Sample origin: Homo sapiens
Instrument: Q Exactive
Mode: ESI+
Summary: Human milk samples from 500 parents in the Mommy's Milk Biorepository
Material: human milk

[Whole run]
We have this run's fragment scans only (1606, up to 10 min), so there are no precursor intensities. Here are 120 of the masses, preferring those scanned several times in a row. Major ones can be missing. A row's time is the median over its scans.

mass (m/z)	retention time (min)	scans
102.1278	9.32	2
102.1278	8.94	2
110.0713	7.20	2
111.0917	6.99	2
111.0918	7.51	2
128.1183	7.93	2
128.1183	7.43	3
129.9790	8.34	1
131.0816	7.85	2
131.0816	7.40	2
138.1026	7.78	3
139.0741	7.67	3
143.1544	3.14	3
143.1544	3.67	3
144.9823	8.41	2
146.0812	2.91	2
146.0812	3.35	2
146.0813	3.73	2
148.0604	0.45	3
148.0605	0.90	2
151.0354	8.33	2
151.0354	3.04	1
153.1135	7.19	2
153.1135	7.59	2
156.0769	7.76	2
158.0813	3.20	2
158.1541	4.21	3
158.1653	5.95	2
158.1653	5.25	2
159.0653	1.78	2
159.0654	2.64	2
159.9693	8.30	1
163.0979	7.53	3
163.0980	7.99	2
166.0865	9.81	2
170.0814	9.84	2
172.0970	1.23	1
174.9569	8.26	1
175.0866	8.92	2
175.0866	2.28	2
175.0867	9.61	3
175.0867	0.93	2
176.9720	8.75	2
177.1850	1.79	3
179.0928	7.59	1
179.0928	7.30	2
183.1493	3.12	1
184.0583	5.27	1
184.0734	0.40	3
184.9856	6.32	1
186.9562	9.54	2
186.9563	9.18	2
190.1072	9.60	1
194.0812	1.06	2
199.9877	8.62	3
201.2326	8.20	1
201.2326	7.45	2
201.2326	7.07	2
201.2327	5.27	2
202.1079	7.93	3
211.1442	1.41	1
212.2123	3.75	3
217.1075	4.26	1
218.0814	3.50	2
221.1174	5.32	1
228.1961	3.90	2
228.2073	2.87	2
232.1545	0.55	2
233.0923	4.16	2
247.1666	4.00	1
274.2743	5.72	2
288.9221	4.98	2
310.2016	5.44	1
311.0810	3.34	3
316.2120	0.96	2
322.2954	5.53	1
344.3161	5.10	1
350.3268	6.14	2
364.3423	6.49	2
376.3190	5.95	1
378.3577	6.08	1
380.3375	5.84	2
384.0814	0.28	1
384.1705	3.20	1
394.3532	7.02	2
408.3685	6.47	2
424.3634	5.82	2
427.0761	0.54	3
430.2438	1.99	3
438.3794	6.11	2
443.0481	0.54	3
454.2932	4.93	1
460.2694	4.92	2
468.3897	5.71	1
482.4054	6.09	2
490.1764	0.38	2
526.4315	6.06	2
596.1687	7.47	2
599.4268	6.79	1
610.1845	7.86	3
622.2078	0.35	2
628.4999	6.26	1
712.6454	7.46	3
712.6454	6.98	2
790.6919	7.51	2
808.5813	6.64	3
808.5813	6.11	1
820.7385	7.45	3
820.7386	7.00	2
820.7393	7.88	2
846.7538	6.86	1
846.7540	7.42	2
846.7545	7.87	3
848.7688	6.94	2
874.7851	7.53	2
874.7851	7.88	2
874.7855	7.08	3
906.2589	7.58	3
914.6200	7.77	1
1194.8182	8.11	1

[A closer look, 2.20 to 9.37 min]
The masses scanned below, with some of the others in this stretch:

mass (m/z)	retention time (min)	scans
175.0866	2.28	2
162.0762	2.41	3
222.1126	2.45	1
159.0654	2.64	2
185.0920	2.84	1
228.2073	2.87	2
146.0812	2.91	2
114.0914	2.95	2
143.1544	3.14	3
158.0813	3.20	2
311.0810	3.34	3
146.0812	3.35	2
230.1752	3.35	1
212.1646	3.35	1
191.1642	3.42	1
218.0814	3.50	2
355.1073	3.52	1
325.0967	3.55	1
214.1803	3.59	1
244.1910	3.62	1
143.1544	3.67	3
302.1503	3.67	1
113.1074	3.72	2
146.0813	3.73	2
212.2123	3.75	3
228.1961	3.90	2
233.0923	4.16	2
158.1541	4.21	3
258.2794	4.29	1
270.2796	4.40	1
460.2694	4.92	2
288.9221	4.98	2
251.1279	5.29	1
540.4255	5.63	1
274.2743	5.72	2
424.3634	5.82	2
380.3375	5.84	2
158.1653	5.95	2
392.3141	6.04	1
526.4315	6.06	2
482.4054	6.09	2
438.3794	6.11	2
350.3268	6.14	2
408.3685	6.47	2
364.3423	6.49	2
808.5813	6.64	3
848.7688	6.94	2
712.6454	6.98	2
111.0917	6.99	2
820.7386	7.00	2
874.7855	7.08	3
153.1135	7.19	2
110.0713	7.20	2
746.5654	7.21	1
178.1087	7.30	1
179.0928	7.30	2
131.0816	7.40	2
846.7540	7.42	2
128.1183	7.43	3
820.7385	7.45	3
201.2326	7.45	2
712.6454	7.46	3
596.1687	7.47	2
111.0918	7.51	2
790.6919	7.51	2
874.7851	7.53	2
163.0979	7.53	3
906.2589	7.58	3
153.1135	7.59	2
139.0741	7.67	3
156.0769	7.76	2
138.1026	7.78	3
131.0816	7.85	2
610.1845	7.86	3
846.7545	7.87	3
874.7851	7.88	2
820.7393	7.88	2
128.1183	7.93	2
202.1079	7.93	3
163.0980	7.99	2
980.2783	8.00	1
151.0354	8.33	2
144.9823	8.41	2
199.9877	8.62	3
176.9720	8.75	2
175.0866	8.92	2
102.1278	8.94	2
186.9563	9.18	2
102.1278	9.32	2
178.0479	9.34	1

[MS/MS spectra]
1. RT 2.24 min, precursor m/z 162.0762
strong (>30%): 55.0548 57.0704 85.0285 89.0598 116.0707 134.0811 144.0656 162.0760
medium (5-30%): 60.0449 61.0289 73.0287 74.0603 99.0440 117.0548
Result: Composition C6H12NO4+; not identified further.
Peak formulas, by exact mass: m/z 162.0760 precursor; m/z 144.0656 C6H10NO3+ loss of H2O; m/z 134.0811 C5H12NO3+ loss of CO; m/z 117.0548 C5H9O3+ loss of CH3NO; m/z 116.0707 C5H10NO2+ loss of CH2O2; m/z 99.0440 C5H7O2+ loss of CH5NO2; m/z 89.0598 C4H9O2+ loss of C2H3NO2; m/z 85.0285 C4H5O2+ loss of C2H7NO2; m/z 74.0603 C3H8NO+ loss of C3H4O3; m/z 73.0287 C3H5O2+ loss of C3H7NO2; m/z 61.0289 C2H5O2+; m/z 60.0449 C2H6NO+; m/z 57.0704 C4H9+; m/z 55.0548 C4H7+

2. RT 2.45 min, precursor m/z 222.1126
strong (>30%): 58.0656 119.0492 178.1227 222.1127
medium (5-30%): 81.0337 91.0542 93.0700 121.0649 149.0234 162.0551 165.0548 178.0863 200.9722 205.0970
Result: Composition C12H16NO3+; not identified further.
Peak formulas, by exact mass: m/z 222.1127 precursor; m/z 178.1227 C11H16NO+ loss of CO2; m/z 178.0863 C10H12NO2+ loss of C2H4O; m/z 165.0548 C9H9O3+ loss of C3H7N; m/z 162.0551 C9H8NO2+ loss of C3H8O; m/z 149.0234 C8H5O3+ loss of C4H11N; m/z 121.0649 C8H9O+; m/z 119.0492 C8H7O+; m/z 93.0700 C7H9+; m/z 91.0542 C7H7+; m/z 81.0337 C5H5O+; m/z 58.0656 C3H8N+

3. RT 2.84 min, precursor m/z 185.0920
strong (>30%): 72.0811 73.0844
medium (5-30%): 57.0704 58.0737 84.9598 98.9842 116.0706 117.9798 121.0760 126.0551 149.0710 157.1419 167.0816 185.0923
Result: Composition C8H13N2O3+; not identified further.
Peak formulas, by exact mass: m/z 185.0923 precursor; m/z 167.0816 C8H11N2O2+ loss of H2O; m/z 149.0710 C8H9N2O+ loss of 2 H2O; m/z 126.0551 C6H8NO2+ loss of C2H5NO; m/z 121.0760 C7H9N2+ loss of CH2O2 + H2O; m/z 116.0706 C5H10NO2+ loss of C3H3NO; m/z 72.0811 C4H10N+; m/z 57.0704 C4H9+
Structure candidates for C8H12N2O3 [M+H]+, most likely first: 4-pyrazin-2-ylbutane-1,2,3-triol, OCC(O)C(O)Cc1cnccn1, p=0.14; something else, p=0.86

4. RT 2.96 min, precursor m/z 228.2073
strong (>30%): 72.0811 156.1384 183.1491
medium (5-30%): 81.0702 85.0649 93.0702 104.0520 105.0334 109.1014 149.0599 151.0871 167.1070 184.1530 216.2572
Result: Composition C12H26N3O+; not identified further.
Peak formulas, by exact mass: m/z 183.1491 C10H19N2O+ loss of C2H7N; m/z 156.1384 C9H18NO+ loss of C3H8N2; m/z 109.1014 C8H13+; m/z 105.0334 C7H5O+; m/z 93.0702 C7H9+; m/z 85.0649 C5H9O+; m/z 81.0702 C6H9+; m/z 72.0811 C4H10N+

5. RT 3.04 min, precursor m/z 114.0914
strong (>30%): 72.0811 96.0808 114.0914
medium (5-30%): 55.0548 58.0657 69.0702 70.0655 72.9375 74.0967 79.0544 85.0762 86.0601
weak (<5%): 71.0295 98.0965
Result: Composition C6H12NO+; not identified further.
Peak formulas, by exact mass: m/z 114.0914 precursor; m/z 96.0808 C6H10N+ loss of H2O; m/z 86.0601 C4H8NO+ loss of C2H4; m/z 79.0544 C6H7+ loss of H2O + NH3; m/z 72.0811 C4H10N+ loss of C2H2O; m/z 70.0655 C4H8N+ loss of C2H4O; m/z 69.0702 C5H9+ loss of CH3NO; m/z 58.0657 C3H8N+ loss of C3H4O; m/z 55.0548 C4H7+ loss of C2H5NO

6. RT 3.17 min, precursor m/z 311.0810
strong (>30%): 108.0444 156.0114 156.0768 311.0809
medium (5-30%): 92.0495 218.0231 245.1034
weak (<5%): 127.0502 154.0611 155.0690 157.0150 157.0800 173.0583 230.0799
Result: Sulfadimethoxine, C12H14N4O4S, [M+H]+, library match (level 2). SMILES COc1cc(NS(=O)(=O)c2ccc(N)cc2)nc(OC)n1 Ambiguous: Sulfadoxine (COc1ncnc(NS(=O)(=O)c2ccc(N)cc2)c1OC) fits too. Compound class: Benzene and substituted derivatives.
Peak formulas, by exact mass: m/z 311.0809 precursor; m/z 245.1034 C12H13N4O2+ loss of H2O2S; m/z 218.0231 C6H8N3O4S+ loss of C6H7N; m/z 156.0768 C6H10N3O2+; m/z 156.0114 C6H6NO2S+; m/z 154.0611 C6H8N3O2+; m/z 127.0502 C5H7N2O2+; m/z 108.0444 C6H6NO+; m/z 92.0495 C6H6N+

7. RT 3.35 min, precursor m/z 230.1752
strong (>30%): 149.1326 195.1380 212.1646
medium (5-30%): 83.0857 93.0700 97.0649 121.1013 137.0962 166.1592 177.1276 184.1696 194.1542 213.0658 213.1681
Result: Likely formula C12H23NO3 ([M+H]+, ion C12H24NO3+). Class: Fatty Acyls.
Peak formulas, by exact mass: m/z 212.1646 C12H22NO2+ loss of H2O; m/z 195.1380 C12H19O2+ loss of H2O + NH3; m/z 194.1542 C12H20NO+ loss of 2 H2O; m/z 184.1696 C11H22NO+ loss of CH2O2; m/z 177.1276 C12H17O+ loss of 2 H2O + NH3; m/z 166.1592 C11H20N+ loss of CH2O2 + H2O; m/z 149.1326 C11H17+; m/z 137.0962 C9H13O+; m/z 121.1013 C9H13+; m/z 97.0649 C6H9O+; m/z 93.0700 C7H9+; m/z 83.0857 C6H11+
Structure candidates for C12H23NO3 [M+H]+, most likely first: 12-amino-12-oxododecanoic acid, NC(=O)CCCCCCCCCCC(=O)O (in silico), p=0.21; something else, p=0.79

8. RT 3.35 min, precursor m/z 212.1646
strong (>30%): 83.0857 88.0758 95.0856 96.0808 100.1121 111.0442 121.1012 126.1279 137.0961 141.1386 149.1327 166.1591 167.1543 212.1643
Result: Composition C12H22NO2+; not identified further.
Peak formulas, by exact mass: m/z 212.1643 precursor; m/z 166.1591 C11H20N+ loss of CH2O2; m/z 149.1327 C11H17+ loss of CH5NO2; m/z 137.0961 C9H13O+ loss of C3H9NO; m/z 126.1279 C8H16N+ loss of C4H6O2; m/z 121.1012 C9H13+ loss of C3H9NO2; m/z 111.0442 C6H7O2+; m/z 100.1121 C6H14N+; m/z 96.0808 C6H10N+; m/z 95.0856 C7H11+; m/z 88.0758 C4H10NO+; m/z 83.0857 C6H11+

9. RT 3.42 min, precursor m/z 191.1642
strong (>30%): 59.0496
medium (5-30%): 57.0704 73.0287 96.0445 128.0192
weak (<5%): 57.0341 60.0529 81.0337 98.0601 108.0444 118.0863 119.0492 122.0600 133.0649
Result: Likely formula C10H22O3 ([M+H]+, ion C10H23O3+). Class: Organooxygen compounds.
Peak formulas, by exact mass: m/z 73.0287 C3H5O2+; m/z 59.0496 C3H7O+; m/z 57.0704 C4H9+
Structure candidates for C10H22O3 [M+H]+, most likely first: 1-(1-butoxypropan-2-yloxy)propan-2-ol, CCCCOCC(C)OCC(C)O, p=0.22; 2-(2-butoxypropoxy)propan-1-ol, CCCCOC(C)COC(C)CO, p=0.06; 3-(3-butoxypropoxy)propan-1-ol, CCCCOCCCOCCCO (in silico), p=0.04; something else, p=0.68

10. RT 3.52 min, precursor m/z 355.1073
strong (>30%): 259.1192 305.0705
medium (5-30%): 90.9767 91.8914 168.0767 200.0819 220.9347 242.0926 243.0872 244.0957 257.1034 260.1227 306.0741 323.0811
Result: Likely formula C14H18N4O5S ([M+H]+, ion C14H19N4O5S+).
Peak formulas, by exact mass: m/z 323.0811 C13H15N4O4S+ loss of CH4O; m/z 305.0705 C13H13N4O3S+; m/z 259.1192 C13H15N4O2+ loss of CH4O3S; m/z 257.1034 C13H13N4O2+; m/z 244.0957 C12H12N4O2+•; m/z 243.0872 C12H11N4O2+; m/z 242.0926 C13H12N3O2+; m/z 200.0819 C11H10N3O+; m/z 168.0767 C7H10N3O2+

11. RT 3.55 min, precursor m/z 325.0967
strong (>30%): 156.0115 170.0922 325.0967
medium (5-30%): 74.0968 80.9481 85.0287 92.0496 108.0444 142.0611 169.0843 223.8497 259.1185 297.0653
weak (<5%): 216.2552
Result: Likely formula C13H16N4O4S ([M+H]+, ion C13H17N4O4S+). Class: Benzene and substituted derivatives.
Peak formulas, by exact mass: m/z 325.0967 precursor; m/z 297.0653 C11H13N4O4S+ loss of C2H4; m/z 259.1185 C13H15N4O2+ loss of H2O2S; m/z 170.0922 C7H12N3O2+; m/z 169.0843 C7H11N3O2+•; m/z 156.0115 C6H6NO2S+; m/z 142.0611 C5H8N3O2+; m/z 108.0444 C6H6NO+; m/z 92.0496 C6H6N+; m/z 85.0287 C4H5O2+; m/z 74.0968 C4H12N+
Structure candidates for C13H16N4O4S [M+H]+, most likely first: CCOc1nc(NS(=O)(=O)c2ccc(N)cc2)cc(OC)n1 (in silico), p=0.09; CCOc1cc(NS(=O)(=O)c2ccc(N)cc2)nc(OC)n1 (in silico), p=0.05; CCOc1cc(OC)nc(NS(=O)(=O)c2ccc(N)cc2)n1 (in silico), p=0.03; something else, p=0.83

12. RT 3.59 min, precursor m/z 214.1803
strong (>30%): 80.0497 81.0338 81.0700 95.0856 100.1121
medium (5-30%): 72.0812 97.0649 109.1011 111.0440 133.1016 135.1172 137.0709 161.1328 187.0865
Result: Composition C12H24NO2+; not identified further.
Peak formulas, by exact mass: m/z 161.1328 C12H17+ loss of 2 H2O + NH3; m/z 135.1172 C10H15+; m/z 133.1016 C10H13+; m/z 111.0440 C6H7O2+; m/z 109.1011 C8H13+; m/z 97.0649 C6H9O+; m/z 95.0856 C7H11+; m/z 81.0700 C6H9+; m/z 81.0338 C5H5O+

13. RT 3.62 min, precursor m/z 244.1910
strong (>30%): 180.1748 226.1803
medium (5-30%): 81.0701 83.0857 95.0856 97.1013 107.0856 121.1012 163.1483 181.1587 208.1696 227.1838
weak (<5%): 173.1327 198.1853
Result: Likely formula C13H25NO3 ([M+H]+, ion C13H26NO3+). Class: Fatty Acyls.
Peak formulas, by exact mass: m/z 226.1803 C13H24NO2+ loss of H2O; m/z 208.1696 C13H22NO+ loss of 2 H2O; m/z 198.1853 C12H24NO+ loss of CH2O2; m/z 181.1587 C12H21O+ loss of CH5NO2; m/z 180.1748 C12H22N+ loss of CH2O2 + H2O; m/z 173.1327 C13H17+; m/z 163.1483 C12H19+; m/z 121.1012 C9H13+; m/z 107.0856 C8H11+; m/z 97.1013 C7H13+; m/z 95.0856 C7H11+; m/z 83.0857 C6H11+; m/z 81.0701 C6H9+
Structure candidates for C13H25NO3 [M+H]+, most likely first: 13-amino-13-oxotridecanoic acid, NC(=O)CCCCCCCCCCCC(=O)O (in silico), p=0.21; something else, p=0.79

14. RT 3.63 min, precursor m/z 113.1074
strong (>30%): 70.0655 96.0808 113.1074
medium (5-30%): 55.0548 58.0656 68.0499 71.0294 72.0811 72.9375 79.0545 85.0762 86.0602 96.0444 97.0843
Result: Composition C6H13N2+; not identified further.
Peak formulas, by exact mass: m/z 113.1074 precursor; m/z 96.0808 C6H10N+ loss of NH3; m/z 85.0762 C4H9N2+ loss of C2H4; m/z 72.0811 C4H10N+ loss of C2H3N; m/z 70.0655 C4H8N+ loss of C2H5N; m/z 68.0499 C4H6N+ loss of C2H7N; m/z 58.0656 C3H8N+ loss of C3H5N; m/z 55.0548 C4H7+ loss of C2H6N2

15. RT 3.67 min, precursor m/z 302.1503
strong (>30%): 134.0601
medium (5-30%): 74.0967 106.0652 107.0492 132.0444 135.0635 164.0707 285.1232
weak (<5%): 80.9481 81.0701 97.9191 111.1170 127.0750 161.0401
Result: Likely formula C16H16N2O3 ([M+NH4]+, ion C16H20N3O3+).
Peak formulas, by exact mass: m/z 285.1232 C16H17N2O3+ loss of NH3; m/z 164.0707 C9H10NO2+; m/z 134.0601 C8H8NO+; m/z 132.0444 C8H6NO+; m/z 107.0492 C7H7O+; m/z 106.0652 C7H8N+; m/z 74.0967 C4H12N+
Structure candidates for C16H16N2O3 [M+NH4]+, most likely first: COC(=O)Nc1ccc(Cc2ccc(NC=O)cc2)cc1 (in silico), p=0.19; something else, p=0.81

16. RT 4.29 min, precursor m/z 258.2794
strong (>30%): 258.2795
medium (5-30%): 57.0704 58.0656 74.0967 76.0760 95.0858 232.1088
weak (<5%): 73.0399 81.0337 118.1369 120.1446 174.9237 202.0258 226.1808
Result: Ion formula probably C16H36NO+.

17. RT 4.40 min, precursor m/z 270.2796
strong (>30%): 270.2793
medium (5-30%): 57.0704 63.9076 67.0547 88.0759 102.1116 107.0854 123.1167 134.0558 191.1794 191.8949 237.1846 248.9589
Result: Likely formula C17H35NO ([M+H]+, ion C17H36NO+).
Peak formulas, by exact mass: m/z 270.2793 precursor; m/z 123.1167 C9H15+; m/z 107.0854 C8H11+; m/z 88.0759 C4H10NO+; m/z 67.0547 C5H7+; m/z 57.0704 C4H9+
Structure candidates for C17H35NO [M+H]+, most likely first: Capsi-amide, CC(=O)NCCCCCCCCCCCCC(C)C, p=0.17; something else, p=0.83

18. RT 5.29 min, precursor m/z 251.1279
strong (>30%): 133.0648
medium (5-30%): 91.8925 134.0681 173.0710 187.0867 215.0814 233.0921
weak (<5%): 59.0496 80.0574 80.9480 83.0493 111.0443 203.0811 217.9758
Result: Likely formula C14H18O4 ([M+H]+, ion C14H19O4+).
Peak formulas, by exact mass: m/z 133.0648 C9H9O+; m/z 111.0443 C6H7O2+; m/z 59.0496 C3H7O+

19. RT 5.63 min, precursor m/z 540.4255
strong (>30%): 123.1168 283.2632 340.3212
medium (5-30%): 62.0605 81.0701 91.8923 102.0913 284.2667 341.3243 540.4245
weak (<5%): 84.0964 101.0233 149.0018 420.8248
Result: Likely formula C31H57NO6 ([M+H]+, ion C31H58NO6+). Class: Fatty Acyls.
Peak formulas, by exact mass: m/z 540.4245 precursor; m/z 340.3212 C21H42NO2+; m/z 283.2632 C18H35O2+; m/z 123.1168 C9H15+; m/z 102.0913 C5H12NO+; m/z 101.0233 C4H5O3+; m/z 81.0701 C6H9+; m/z 62.0605 C2H8NO+
Structure candidates for C31H57NO6 [M+H]+, most likely first: CCCCCCCCCCCCCCCC(=O)OCCN1C(C)(C)CC(OC(=O)CCC(=O)O)CC1(C)C (in silico), p=0.23; something else, p=0.77

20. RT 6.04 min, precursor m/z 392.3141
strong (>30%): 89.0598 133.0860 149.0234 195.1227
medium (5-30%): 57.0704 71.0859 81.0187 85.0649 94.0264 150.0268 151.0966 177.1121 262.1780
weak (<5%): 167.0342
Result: Ion formula probably C22H43NNaO3+.
Peak formulas, by exact mass: m/z 262.1780 C14H25NNaO2+; m/z 94.0264 C3H5NNaO+; m/z 85.0649 C5H9O+; m/z 71.0859 C5H11+; m/z 57.0704 C4H9+

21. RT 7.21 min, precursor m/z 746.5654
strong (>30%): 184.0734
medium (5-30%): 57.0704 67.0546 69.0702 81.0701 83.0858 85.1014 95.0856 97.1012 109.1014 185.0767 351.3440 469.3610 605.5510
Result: Small ions: 109.1014 C8H13+, 97.1012 C7H13+, 95.0856 C7H11+, 85.1014 C6H13+, 83.0858 C6H11+, 81.0701 C6H9+, 69.0702 C5H9+, 67.0546 C5H7+. No confident formula. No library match.

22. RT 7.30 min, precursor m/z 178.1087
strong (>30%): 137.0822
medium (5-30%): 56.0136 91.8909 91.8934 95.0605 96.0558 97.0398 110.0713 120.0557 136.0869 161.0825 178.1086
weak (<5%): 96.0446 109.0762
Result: Composition C8H12N5+; not identified further. This scan alone may not settle the call.
Peak formulas, by exact mass: m/z 178.1086 precursor; m/z 161.0825 C8H9N4+ loss of NH3; m/z 137.0822 C6H9N4+ loss of C2H3N; m/z 136.0869 C7H10N3+ loss of CH2N2; m/z 120.0557 C6H6N3+ loss of C2H6N2; m/z 110.0713 C5H8N3+ loss of C3H4N2; m/z 109.0762 C6H9N2+ loss of C2H3N3; m/z 96.0558 C4H6N3+ loss of C4H6N2; m/z 95.0605 C5H7N2+ loss of C3H5N3

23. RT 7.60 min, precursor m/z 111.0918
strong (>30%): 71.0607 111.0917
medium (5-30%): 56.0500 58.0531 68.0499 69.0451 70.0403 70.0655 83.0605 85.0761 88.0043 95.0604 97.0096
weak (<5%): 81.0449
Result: Composition C6H11N2+; not identified further.
Peak formulas, by exact mass: m/z 111.0917 precursor; m/z 95.0604 C5H7N2+ loss of CH4; m/z 85.0761 C4H9N2+ loss of C2H2; m/z 83.0605 C4H7N2+ loss of C2H4; m/z 81.0449 C4H5N2+ loss of C2H6; m/z 71.0607 C3H7N2+ loss of C3H4; m/z 70.0655 C4H8N+ loss of C2H3N; m/z 69.0451 C3H5N2+ loss of C3H6; m/z 68.0499 C4H6N+ loss of C2H5N; m/z 56.0500 C3H6N+ loss of C3H5N

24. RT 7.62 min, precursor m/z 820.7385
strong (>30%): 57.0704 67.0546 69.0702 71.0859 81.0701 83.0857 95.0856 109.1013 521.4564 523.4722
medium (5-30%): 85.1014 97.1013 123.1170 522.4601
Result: Level 3: TG 48:2 | C51H94O6 | [M+NH4]+. Only the total of carbons and double bonds is known.
Peak formulas, by exact mass: m/z 523.4722 C33H63O4+; m/z 521.4564 C33H61O4+; m/z 123.1170 C9H15+; m/z 109.1013 C8H13+; m/z 97.1013 C7H13+; m/z 95.0856 C7H11+; m/z 85.1014 C6H13+; m/z 83.0857 C6H11+; m/z 81.0701 C6H9+; m/z 71.0859 C5H11+; m/z 69.0702 C5H9+; m/z 67.0546 C5H7+; m/z 57.0704 C4H9+

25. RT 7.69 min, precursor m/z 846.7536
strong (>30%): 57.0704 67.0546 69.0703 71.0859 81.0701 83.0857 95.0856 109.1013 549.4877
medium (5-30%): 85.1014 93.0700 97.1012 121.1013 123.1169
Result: Likely formula C53H96O6 ([M+NH4]+, ion C53H100NO6+). Class: Glycerolipids.
Peak formulas, by exact mass: m/z 549.4877 C35H65O4+; m/z 123.1169 C9H15+; m/z 121.1013 C9H13+; m/z 109.1013 C8H13+; m/z 97.1012 C7H13+; m/z 95.0856 C7H11+; m/z 93.0700 C7H9+; m/z 85.1014 C6H13+; m/z 83.0857 C6H11+; m/z 81.0701 C6H9+; m/z 71.0859 C5H11+; m/z 69.0703 C5H9+; m/z 67.0546 C5H7+; m/z 57.0704 C4H9+

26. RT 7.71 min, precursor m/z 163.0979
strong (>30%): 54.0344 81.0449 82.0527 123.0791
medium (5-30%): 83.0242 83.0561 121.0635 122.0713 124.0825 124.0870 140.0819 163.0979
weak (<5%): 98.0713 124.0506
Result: Composition C8H11N4+; not identified further.
Peak formulas, by exact mass: m/z 163.0979 precursor; m/z 124.0870 C6H10N3+ loss of C2HN; m/z 123.0791 C6H9N3+•; m/z 122.0713 C6H8N3+ loss of C2H3N; m/z 81.0449 C4H5N2+ loss of C4H6N2; m/z 54.0344 C3H4N+

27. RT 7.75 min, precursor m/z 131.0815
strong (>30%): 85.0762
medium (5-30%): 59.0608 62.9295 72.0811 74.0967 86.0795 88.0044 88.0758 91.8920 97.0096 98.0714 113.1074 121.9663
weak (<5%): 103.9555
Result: Likely formula C5H10N2O2 ([M+H]+, ion C5H11N2O2+). Class: Carboxylic acids and derivatives.
Peak formulas, by exact mass: m/z 88.0758 C4H10NO+ loss of HNCO; m/z 85.0762 C4H9N2+ loss of CH2O2; m/z 72.0811 C4H10N+ loss of CHNO2; m/z 59.0608 C2H7N2+ loss of C3H4O2
Structure candidates for C5H10N2O2 [M+H]+, most likely first: O=C(O)C1CCCNN1, p=0.14; 5-methylpyrazolidine-3-carboxylic acid, CC1CC(C(=O)O)NN1, p=0.13; piperazine-2-carboxylic acid, O=C(O)C1CNCCN1, p=0.08; 1-amino-l-proline, NN1CCCC1C(=O)O, p=0.05; something else, p=0.60

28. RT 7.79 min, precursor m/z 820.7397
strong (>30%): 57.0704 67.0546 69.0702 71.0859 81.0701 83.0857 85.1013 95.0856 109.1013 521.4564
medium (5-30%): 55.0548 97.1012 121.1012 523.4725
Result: Level 3: TG 48:2 | C51H94O6 | [M+NH4]+. Sum composition; the individual chains are not resolved.
Peak formulas, by exact mass: m/z 523.4725 C33H63O4+; m/z 521.4564 C33H61O4+; m/z 121.1012 C9H13+; m/z 109.1013 C8H13+; m/z 97.1012 C7H13+; m/z 95.0856 C7H11+; m/z 85.1013 C6H13+; m/z 83.0857 C6H11+; m/z 81.0701 C6H9+; m/z 71.0859 C5H11+; m/z 69.0702 C5H9+; m/z 67.0546 C5H7+; m/z 57.0704 C4H9+; m/z 55.0548 C4H7+

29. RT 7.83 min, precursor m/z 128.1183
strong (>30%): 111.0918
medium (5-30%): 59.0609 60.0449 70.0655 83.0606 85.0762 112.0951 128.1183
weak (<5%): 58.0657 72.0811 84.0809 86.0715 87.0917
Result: Composition C6H14N3+; not identified further.
Peak formulas, by exact mass: m/z 128.1183 precursor; m/z 111.0918 C6H11N2+ loss of NH3; m/z 85.0762 C4H9N2+ loss of C2H5N; m/z 83.0606 C4H7N2+ loss of C2H7N; m/z 70.0655 C4H8N+ loss of C2H6N2; m/z 59.0609 C2H7N2+ loss of C4H7N
Structure candidates for C6H13N3 [M+H]+, most likely first: 2-(2-methyl-4,5-dihydroimidazol-1-yl)ethanamine, CC1=NCCN1CCN, p=0.10; something else, p=0.90

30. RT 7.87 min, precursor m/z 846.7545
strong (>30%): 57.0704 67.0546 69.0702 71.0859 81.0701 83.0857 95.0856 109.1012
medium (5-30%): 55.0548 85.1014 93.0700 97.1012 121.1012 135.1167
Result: Likely formula C53H96O6 ([M+NH4]+, ion C53H100NO6+). Class: Glycerolipids.
Peak formulas, by exact mass: m/z 135.1167 C10H15+; m/z 121.1012 C9H13+; m/z 109.1012 C8H13+; m/z 97.1012 C7H13+; m/z 95.0856 C7H11+; m/z 93.0700 C7H9+; m/z 85.1014 C6H13+; m/z 83.0857 C6H11+; m/z 81.0701 C6H9+; m/z 71.0859 C5H11+; m/z 69.0702 C5H9+; m/z 67.0546 C5H7+; m/z 57.0704 C4H9+; m/z 55.0548 C4H7+

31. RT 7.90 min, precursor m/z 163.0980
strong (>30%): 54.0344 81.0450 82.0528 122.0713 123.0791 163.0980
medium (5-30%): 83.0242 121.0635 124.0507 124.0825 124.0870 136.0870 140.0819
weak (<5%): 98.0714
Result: Composition C8H11N4+; not identified further.
Peak formulas, by exact mass: m/z 163.0980 precursor; m/z 136.0870 C7H10N3+ loss of HCN; m/z 124.0870 C6H10N3+ loss of C2HN; m/z 123.0791 C6H9N3+•; m/z 122.0713 C6H8N3+ loss of C2H3N; m/z 98.0714 C4H8N3+ loss of C4H3N; m/z 81.0450 C4H5N2+ loss of C4H6N2; m/z 54.0344 C3H4N+

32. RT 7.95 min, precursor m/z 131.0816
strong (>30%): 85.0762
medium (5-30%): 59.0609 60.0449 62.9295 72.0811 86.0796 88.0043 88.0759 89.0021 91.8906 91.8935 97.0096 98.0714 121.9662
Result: Likely formula C5H10N2O2 ([M+H]+, ion C5H11N2O2+). Class: Carboxylic acids and derivatives.
Peak formulas, by exact mass: m/z 88.0759 C4H10NO+ loss of HNCO; m/z 85.0762 C4H9N2+ loss of CH2O2; m/z 72.0811 C4H10N+ loss of CHNO2; m/z 60.0449 C2H6NO+ loss of C3H5NO; m/z 59.0609 C2H7N2+ loss of C3H4O2
Structure candidates for C5H10N2O2 [M+H]+, most likely first: O=C(O)C1CCCNN1, p=0.14; 5-methylpyrazolidine-3-carboxylic acid, CC1CC(C(=O)O)NN1, p=0.13; piperazine-2-carboxylic acid, O=C(O)C1CNCCN1, p=0.08; 1-amino-l-proline, NN1CCCC1C(=O)O, p=0.05; something else, p=0.60

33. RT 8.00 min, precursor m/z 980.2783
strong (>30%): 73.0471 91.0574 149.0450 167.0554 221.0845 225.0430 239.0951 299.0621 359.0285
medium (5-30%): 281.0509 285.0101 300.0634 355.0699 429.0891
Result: Small ions: 149.0450 C5H9O5+. No confident formula. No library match.

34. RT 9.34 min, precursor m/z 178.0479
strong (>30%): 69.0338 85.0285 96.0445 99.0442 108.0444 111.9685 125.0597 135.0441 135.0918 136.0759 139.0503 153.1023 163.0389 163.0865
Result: Small ions: 125.0597 C7H9O2+, 108.0444 C6H6NO+, 99.0442 C5H7O2+, 96.0445 C5H6NO+, 85.0285 C4H5O2+, 69.0338 C4H5O+. No confident formula. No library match.

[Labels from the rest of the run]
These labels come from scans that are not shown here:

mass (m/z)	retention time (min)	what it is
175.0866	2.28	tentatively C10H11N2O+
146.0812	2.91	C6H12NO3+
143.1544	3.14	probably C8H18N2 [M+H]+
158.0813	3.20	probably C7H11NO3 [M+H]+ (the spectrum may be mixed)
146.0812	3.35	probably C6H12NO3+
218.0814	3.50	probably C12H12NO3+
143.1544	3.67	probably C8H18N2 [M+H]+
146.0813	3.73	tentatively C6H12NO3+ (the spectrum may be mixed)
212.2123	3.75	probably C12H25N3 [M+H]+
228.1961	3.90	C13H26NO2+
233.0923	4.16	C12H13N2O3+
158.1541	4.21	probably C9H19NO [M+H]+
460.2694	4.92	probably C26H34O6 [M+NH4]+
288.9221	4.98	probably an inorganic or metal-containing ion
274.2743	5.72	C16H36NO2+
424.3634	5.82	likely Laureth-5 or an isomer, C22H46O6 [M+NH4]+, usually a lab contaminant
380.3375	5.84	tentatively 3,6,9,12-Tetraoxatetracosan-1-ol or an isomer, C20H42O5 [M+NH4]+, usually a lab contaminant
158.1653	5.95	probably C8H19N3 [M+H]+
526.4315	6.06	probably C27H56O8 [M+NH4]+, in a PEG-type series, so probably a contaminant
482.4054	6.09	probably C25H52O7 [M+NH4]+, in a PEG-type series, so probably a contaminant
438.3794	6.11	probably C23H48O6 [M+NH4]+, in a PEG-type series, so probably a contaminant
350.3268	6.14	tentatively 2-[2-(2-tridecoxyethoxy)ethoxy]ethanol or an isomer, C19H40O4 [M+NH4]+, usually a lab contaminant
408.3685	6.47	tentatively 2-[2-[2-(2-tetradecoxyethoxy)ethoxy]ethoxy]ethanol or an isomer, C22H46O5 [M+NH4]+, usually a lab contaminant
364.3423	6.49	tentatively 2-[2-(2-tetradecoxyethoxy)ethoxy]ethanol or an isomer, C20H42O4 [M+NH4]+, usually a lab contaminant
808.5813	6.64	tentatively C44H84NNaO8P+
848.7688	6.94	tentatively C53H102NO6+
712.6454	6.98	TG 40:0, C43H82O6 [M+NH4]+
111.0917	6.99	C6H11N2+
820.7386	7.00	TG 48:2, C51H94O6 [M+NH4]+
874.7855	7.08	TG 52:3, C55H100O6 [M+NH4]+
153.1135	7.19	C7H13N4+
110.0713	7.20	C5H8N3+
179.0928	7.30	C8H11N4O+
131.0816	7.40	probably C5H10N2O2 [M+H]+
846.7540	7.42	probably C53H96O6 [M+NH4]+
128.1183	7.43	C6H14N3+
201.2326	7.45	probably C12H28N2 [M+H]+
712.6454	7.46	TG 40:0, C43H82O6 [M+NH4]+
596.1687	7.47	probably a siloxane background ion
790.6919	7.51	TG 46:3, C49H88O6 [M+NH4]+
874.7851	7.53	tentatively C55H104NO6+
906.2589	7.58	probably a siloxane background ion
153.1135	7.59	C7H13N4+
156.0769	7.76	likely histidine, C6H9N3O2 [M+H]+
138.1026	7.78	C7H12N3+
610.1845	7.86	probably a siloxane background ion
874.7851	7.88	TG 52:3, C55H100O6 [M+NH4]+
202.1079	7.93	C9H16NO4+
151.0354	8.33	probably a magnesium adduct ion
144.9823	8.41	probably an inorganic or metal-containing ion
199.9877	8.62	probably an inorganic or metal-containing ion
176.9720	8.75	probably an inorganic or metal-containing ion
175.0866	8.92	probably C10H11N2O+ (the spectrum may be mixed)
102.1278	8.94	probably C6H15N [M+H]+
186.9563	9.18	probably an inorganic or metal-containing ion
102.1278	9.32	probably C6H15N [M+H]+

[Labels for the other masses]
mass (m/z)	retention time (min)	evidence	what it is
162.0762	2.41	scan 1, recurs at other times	C6H12NO4+ (perhaps background, or a peak's tail)
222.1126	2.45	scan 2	C12H16NO3+
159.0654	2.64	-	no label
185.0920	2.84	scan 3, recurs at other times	C8H13N2O3+ (perhaps background, or a peak's tail)
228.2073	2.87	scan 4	C12H26N3O+
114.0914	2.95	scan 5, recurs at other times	C6H12NO+ (perhaps background, or a peak's tail)
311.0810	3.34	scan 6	putatively Sulfadimethoxine or an isomer, C12H14N4O4S [M+H]+, often an added standard
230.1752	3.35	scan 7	probably C12H23NO3 [M+H]+
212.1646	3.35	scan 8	C12H22NO2+
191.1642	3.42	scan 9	probably C10H22O3 [M+H]+
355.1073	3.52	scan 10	probably C14H18N4O5S [M+H]+
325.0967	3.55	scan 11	probably C13H16N4O4S [M+H]+
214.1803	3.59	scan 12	C12H24NO2+
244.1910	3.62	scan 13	probably C13H25NO3 [M+H]+
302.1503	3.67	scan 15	probably C16H16N2O3 [M+NH4]+
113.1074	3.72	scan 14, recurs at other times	C6H13N2+ (perhaps background, or a peak's tail)
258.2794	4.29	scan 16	tentatively C16H36NO+
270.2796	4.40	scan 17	probably C17H35NO [M+H]+
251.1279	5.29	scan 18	probably C14H18O4 [M+H]+
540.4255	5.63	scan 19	probably C31H57NO6 [M+H]+
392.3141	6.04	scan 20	tentatively C22H43NNaO3+
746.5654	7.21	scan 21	no label
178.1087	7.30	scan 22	probably C8H12N5+
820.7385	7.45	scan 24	TG 48:2, C51H94O6 [M+NH4]+
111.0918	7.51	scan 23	C6H11N2+
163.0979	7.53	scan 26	C8H11N4+
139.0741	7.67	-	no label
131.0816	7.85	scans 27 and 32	probably C5H10N2O2 [M+H]+
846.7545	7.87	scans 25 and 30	probably C53H96O6 [M+NH4]+
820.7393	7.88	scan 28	TG 48:2, C51H94O6 [M+NH4]+
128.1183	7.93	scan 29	C6H14N3+
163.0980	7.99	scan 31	C8H11N4+
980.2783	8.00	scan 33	no label
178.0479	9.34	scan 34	no label